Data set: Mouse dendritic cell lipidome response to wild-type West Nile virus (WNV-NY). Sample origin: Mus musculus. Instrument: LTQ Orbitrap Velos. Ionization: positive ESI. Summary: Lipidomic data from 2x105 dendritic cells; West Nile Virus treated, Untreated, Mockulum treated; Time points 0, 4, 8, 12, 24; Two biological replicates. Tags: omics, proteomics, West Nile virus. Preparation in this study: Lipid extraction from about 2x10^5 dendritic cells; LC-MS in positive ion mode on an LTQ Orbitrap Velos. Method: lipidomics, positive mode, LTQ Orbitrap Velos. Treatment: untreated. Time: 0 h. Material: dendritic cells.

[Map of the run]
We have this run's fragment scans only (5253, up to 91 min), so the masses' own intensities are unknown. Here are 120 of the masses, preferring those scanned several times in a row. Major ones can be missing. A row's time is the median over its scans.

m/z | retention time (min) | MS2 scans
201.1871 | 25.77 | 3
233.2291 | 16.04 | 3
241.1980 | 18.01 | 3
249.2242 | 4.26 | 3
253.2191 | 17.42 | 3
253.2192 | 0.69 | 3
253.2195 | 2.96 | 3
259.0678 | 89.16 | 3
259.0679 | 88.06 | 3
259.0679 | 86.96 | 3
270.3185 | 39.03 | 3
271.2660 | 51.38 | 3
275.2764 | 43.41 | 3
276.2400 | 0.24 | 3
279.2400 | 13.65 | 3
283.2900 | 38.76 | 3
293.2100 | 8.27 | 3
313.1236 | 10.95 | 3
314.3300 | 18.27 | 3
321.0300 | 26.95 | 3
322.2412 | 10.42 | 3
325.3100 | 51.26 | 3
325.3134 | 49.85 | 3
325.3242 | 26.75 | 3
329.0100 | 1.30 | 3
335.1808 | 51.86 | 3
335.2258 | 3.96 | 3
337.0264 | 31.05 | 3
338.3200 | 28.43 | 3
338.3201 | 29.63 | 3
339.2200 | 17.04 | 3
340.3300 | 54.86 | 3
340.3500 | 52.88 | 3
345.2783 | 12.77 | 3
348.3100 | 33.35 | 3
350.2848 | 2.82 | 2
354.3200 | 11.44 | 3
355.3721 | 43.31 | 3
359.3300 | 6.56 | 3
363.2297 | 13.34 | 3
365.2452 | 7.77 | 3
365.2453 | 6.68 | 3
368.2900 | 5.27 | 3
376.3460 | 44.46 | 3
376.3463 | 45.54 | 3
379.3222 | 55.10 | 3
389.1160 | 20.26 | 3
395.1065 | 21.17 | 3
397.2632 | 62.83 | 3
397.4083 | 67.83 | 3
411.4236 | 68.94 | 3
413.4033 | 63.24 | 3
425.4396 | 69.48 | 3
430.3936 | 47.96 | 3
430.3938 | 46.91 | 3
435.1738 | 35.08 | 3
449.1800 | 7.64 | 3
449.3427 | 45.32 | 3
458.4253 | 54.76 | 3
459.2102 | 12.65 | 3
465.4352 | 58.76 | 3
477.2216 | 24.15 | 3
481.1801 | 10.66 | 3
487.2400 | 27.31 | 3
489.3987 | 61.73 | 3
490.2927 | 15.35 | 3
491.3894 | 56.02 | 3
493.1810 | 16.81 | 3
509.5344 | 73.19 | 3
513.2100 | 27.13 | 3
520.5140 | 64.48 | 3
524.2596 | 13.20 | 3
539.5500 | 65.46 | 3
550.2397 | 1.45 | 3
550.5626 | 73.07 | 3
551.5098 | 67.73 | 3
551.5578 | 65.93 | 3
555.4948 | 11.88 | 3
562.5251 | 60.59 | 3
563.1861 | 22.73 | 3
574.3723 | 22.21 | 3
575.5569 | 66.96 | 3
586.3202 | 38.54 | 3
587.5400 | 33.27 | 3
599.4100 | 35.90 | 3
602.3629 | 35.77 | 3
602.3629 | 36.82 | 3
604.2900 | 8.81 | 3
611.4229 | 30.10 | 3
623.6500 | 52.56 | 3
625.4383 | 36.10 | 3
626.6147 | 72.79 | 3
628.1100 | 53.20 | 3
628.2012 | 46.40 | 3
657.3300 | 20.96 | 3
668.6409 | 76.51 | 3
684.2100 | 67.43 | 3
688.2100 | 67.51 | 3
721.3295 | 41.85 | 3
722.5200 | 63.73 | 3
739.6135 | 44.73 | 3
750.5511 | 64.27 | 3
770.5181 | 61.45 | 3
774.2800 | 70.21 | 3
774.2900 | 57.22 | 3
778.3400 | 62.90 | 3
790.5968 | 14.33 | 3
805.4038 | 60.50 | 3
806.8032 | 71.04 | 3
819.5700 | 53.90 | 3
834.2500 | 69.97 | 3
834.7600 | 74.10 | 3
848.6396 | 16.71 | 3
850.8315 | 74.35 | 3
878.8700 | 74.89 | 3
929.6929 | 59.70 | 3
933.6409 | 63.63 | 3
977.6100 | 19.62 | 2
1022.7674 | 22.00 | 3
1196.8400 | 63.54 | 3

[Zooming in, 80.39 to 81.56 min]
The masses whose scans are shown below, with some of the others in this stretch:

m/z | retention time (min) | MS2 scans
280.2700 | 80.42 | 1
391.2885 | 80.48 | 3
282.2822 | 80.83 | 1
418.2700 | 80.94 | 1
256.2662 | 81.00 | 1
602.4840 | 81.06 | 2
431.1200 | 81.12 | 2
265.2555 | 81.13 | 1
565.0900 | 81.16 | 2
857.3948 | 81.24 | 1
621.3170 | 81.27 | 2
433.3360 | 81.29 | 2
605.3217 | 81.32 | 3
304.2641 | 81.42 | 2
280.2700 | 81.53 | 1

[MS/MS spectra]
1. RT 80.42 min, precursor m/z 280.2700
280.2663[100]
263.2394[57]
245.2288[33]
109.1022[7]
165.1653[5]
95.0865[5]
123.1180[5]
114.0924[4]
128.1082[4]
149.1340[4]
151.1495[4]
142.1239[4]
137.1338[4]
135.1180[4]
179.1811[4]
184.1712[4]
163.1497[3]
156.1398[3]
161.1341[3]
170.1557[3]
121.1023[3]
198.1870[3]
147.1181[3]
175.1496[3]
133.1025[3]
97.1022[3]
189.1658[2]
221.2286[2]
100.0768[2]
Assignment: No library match. No formula scored well.

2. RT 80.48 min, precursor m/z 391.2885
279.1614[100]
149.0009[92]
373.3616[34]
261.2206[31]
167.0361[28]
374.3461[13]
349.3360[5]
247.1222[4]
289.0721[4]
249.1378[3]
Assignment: Ion formula probably C24H39O4+.

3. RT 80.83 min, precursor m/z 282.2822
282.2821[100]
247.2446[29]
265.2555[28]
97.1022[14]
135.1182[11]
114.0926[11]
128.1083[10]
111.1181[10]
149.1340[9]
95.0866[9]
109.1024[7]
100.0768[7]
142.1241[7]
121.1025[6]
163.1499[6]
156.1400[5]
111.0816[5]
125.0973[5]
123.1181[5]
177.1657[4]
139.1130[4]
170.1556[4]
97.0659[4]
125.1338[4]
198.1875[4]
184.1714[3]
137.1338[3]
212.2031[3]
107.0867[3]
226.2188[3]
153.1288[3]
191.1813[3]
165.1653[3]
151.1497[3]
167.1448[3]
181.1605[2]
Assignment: Tentatively the lipid FA 18:1 amide (C18H35NO, [M+H]+).
Fragment ions: 95.0866 C7H11+ | 97.0659 C6H9O+ | 97.1022 C7H13+ | 100.0768 C5H10NO+ | 107.0867 C8H11+ | 109.1024 C8H13+ | 111.0816 C7H11O+ | 111.1181 C8H15+ | 114.0926 C6H12NO+ | 121.1025 C9H13+ | 123.1181 C9H15+ | 125.0973 C8H13O+ | 125.1338 C9H17+ | 128.1083 C7H14NO+ | 135.1182 C10H15+ | 137.1338 C10H17+ | 139.1130 C9H15O+ | 142.1241 C8H16NO+ | 149.1340 C11H17+ | 151.1497 C11H19+ | 153.1288 C10H17O+ | 156.1400 C9H18NO+ | 165.1653 C12H21+ | 167.1448 C11H19O+ | 170.1556 C10H20NO+ | 181.1605 C12H21O+ | 184.1714 C11H22NO+ (loss of C7H14) | 198.1875 C12H24NO+ (loss of C6H12) | 212.2031 C13H26NO+ (loss of C5H10) | 226.2188 C14H28NO+ (loss of C4H8) | 247.2446 C18H31+ (loss of H2O + NH3) | 265.2555 C18H33O+ (loss of NH3) | 282.2821 C18H36NO+ (precursor)

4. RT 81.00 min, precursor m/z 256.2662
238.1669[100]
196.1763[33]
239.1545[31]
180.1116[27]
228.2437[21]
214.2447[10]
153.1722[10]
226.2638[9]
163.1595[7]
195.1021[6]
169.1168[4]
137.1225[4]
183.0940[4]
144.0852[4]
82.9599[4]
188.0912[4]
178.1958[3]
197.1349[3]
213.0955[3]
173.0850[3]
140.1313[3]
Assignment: Ion formula probably C16H34NO+. A better scan would help confirm this. Much of the strong signal is not assigned to this ion.

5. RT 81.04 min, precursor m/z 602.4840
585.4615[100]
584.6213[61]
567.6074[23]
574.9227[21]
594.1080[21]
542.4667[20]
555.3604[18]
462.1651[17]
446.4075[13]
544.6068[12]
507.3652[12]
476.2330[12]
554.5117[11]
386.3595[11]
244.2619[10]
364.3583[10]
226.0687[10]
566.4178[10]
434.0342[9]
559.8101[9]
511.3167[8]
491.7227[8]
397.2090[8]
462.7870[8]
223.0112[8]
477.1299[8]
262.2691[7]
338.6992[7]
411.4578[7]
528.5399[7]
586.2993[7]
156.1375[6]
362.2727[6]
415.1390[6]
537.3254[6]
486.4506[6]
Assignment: Ion formula probably C37H64NO5+.

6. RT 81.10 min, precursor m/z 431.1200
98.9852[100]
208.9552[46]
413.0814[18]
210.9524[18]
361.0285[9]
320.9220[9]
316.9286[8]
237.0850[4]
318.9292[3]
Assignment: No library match. Formula candidates: C18H24KN4O4S+, score 0.67. If right, neutral C18H24N4O4S, [M+K]+. If C18H24KN4O4S+: peaks explained: 208.9552 C4H2KN4O2S+, 98.9852 C2H4KO2+.

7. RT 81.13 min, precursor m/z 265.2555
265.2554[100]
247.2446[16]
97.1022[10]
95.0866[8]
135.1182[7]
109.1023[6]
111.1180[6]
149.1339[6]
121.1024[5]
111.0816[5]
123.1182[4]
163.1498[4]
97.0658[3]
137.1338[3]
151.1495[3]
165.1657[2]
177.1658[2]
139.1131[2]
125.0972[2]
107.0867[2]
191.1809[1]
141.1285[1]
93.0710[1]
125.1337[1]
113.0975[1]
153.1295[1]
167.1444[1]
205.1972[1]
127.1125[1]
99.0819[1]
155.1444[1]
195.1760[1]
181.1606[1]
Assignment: Composition C18H33O+; not identified further. Likely class: Fatty Acyls.
Fragment ions: 93.0710 C7H9+ | 95.0866 C7H11+ | 97.0658 C6H9O+ | 97.1022 C7H13+ | 99.0819 C6H11O+ | 107.0867 C8H11+ | 109.1023 C8H13+ | 111.0816 C7H11O+ | 111.1180 C8H15+ | 113.0975 C7H13O+ | 121.1024 C9H13+ | 123.1182 C9H15+ | 125.0972 C8H13O+ | 125.1337 C9H17+ | 127.1125 C8H15O+ | 135.1182 C10H15+ | 137.1338 C10H17+ | 139.1131 C9H15O+ | 141.1285 C9H17O+ | 149.1339 C11H17+ | 151.1495 C11H19+ | 153.1295 C10H17O+ | 155.1444 C10H19O+ | 163.1498 C12H19+ | 165.1657 C12H21+ | 167.1444 C11H19O+ (loss of C7H14) | 177.1658 C13H21+ (loss of C5H12O) | 191.1809 C14H23+ (loss of C4H10O) | 205.1972 C15H25+ (loss of C3H8O) | 247.2446 C18H31+ (loss of H2O) | 265.2554 C18H33O+ (precursor)

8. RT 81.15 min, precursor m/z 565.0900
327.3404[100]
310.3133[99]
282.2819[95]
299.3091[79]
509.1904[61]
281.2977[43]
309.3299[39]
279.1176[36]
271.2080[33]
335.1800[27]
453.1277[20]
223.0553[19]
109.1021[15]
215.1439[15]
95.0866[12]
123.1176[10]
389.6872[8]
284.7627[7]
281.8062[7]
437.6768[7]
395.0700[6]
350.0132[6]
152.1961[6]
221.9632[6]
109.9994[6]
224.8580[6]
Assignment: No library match. No formula scored well. Small ions: 109.1021 C8H13+, 95.0866 C7H11+.

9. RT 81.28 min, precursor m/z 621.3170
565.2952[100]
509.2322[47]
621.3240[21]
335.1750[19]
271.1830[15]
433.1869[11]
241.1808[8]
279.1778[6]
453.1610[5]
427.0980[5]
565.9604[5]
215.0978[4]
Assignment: Ion C33H51O7P2+, likely [M+H]+ of C33H50O7P2; structure open. Likely class: Benzene and substituted derivatives. A better scan would help confirm this.
Chance of each structure for C33H50O7P2 [M+H]+: 0.29 CC(C)(C)c1ccc(OP2OCC3(CO2)COP(=O)(Oc2ccc(C(C)(C)C)cc2C(C)(C)C)OC3)c(C(C)(C)C)c1 | 0.03 CC(C)(C)c1ccc(OP2(=O)OCC3(CO2)COP(=O)(c2ccc(C(C)(C)C)cc2C(C)(C)C)OC3)c(C(C)(C)C)c1 (in silico) | 0.68 not listed
Fragment ions: 215.0978 C7H21O3P2+ | 241.1808 C14H25O3+ | 279.1778 C20H23O+ | 453.1610 C22H31O6P2+ | 565.2952 C30H47O6P2+ (loss of C3H4O) | 621.3240 C33H51O7P2+ (precursor)

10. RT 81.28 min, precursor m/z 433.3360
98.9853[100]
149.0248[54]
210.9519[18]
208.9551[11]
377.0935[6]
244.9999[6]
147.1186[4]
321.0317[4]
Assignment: Ion formula probably C27H45O4+. Much of the strong signal is not assigned to this ion.

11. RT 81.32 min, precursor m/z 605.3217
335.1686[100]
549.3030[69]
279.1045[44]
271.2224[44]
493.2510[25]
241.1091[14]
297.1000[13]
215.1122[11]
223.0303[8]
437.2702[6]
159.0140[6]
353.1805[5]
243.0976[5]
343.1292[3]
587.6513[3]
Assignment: [M+H]+ of C33H50O6P2, probably Bis (2,4-di-tert-butylphenyl) pentaerythritol diphosphite, CC(C)(C)c1ccc(OP2OCC3(CO2)COP(Oc2ccc(C(C)(C)C)cc2C(C)(C)C)OC3)c(C(C)(C)C)c1. Likely class: Benzene and substituted derivatives. A better scan would help confirm this.
Chance of each structure for C33H50O6P2 [M+H]+: 0.73 Bis (2,4-di-tert-butylphenyl) pentaerythritol diphosphite, CC(C)(C)c1ccc(OP2OCC3(CO2)COP(Oc2ccc(C(C)(C)C)cc2C(C)(C)C)OC3)c(C(C)(C)C)c1 | 0.27 not listed
Fragment ions: 223.0303 C7H13O4P2+ | 335.1686 C22H23O3+

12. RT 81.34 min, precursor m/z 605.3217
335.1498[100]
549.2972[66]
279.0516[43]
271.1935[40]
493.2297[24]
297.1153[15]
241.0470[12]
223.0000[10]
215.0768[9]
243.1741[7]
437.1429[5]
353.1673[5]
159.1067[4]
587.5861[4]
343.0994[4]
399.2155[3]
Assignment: Composition C33H51O6P2+; not identified further. A better scan would help confirm this.

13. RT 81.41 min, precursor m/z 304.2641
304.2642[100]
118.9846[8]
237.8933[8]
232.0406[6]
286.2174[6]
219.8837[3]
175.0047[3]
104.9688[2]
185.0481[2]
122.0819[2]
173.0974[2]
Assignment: Composition C18H35NNaO+; not identified further. This ion alone may not settle the call.

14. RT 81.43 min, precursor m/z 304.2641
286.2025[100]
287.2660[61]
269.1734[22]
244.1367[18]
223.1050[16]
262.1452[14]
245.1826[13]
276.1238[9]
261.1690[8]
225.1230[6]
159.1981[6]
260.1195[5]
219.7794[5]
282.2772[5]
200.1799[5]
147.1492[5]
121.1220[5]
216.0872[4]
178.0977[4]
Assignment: Composition C18H35NNaO+; not identified further. This ion alone may not settle the call. Much of the strong signal is not assigned to this ion.

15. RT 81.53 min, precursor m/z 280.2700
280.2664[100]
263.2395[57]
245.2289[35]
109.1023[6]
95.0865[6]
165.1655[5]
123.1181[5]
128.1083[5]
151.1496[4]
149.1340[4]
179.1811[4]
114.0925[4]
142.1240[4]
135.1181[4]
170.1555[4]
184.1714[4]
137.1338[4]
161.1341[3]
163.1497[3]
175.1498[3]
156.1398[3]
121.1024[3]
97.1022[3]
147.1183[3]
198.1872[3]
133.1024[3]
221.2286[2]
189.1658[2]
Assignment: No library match. No formula scored well.

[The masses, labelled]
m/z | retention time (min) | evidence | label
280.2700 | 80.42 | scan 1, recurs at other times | unknown (perhaps background, or a peak's tail)
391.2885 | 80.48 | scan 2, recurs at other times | tentatively C24H39O4+ (perhaps background, or a peak's tail)
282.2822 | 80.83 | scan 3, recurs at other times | tentatively FA 18:1 amide, C18H35NO [M+H]+, usually a lab contaminant (perhaps background, or a peak's tail)
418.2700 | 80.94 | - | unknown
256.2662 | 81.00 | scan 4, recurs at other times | tentatively C16H34NO+ (the spectrum may be mixed) (perhaps background, or a peak's tail)
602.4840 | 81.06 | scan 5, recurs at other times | tentatively C37H64NO5+ (perhaps background, or a peak's tail)
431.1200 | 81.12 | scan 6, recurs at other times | unknown (perhaps background, or a peak's tail)
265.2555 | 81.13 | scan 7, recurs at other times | C18H33O+ (perhaps background, or a peak's tail)
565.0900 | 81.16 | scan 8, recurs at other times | unknown (perhaps background, or a peak's tail)
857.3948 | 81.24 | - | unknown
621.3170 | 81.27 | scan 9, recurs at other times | probably C33H50O7P2 [M+H]+ (perhaps background, or a peak's tail)
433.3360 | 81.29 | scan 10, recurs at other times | tentatively C27H45O4+ (the spectrum may be mixed) (perhaps background, or a peak's tail)
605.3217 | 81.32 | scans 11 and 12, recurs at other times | likely Bis (2,4-di-tert-butylphenyl) pentaerythritol diphosphite, C33H50O6P2 [M+H]+, usually a lab contaminant (perhaps background, or a peak's tail)
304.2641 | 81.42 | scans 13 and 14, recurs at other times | probably C18H35NNaO+ (perhaps background, or a peak's tail)
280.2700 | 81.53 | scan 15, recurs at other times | unknown (perhaps background, or a peak's tail)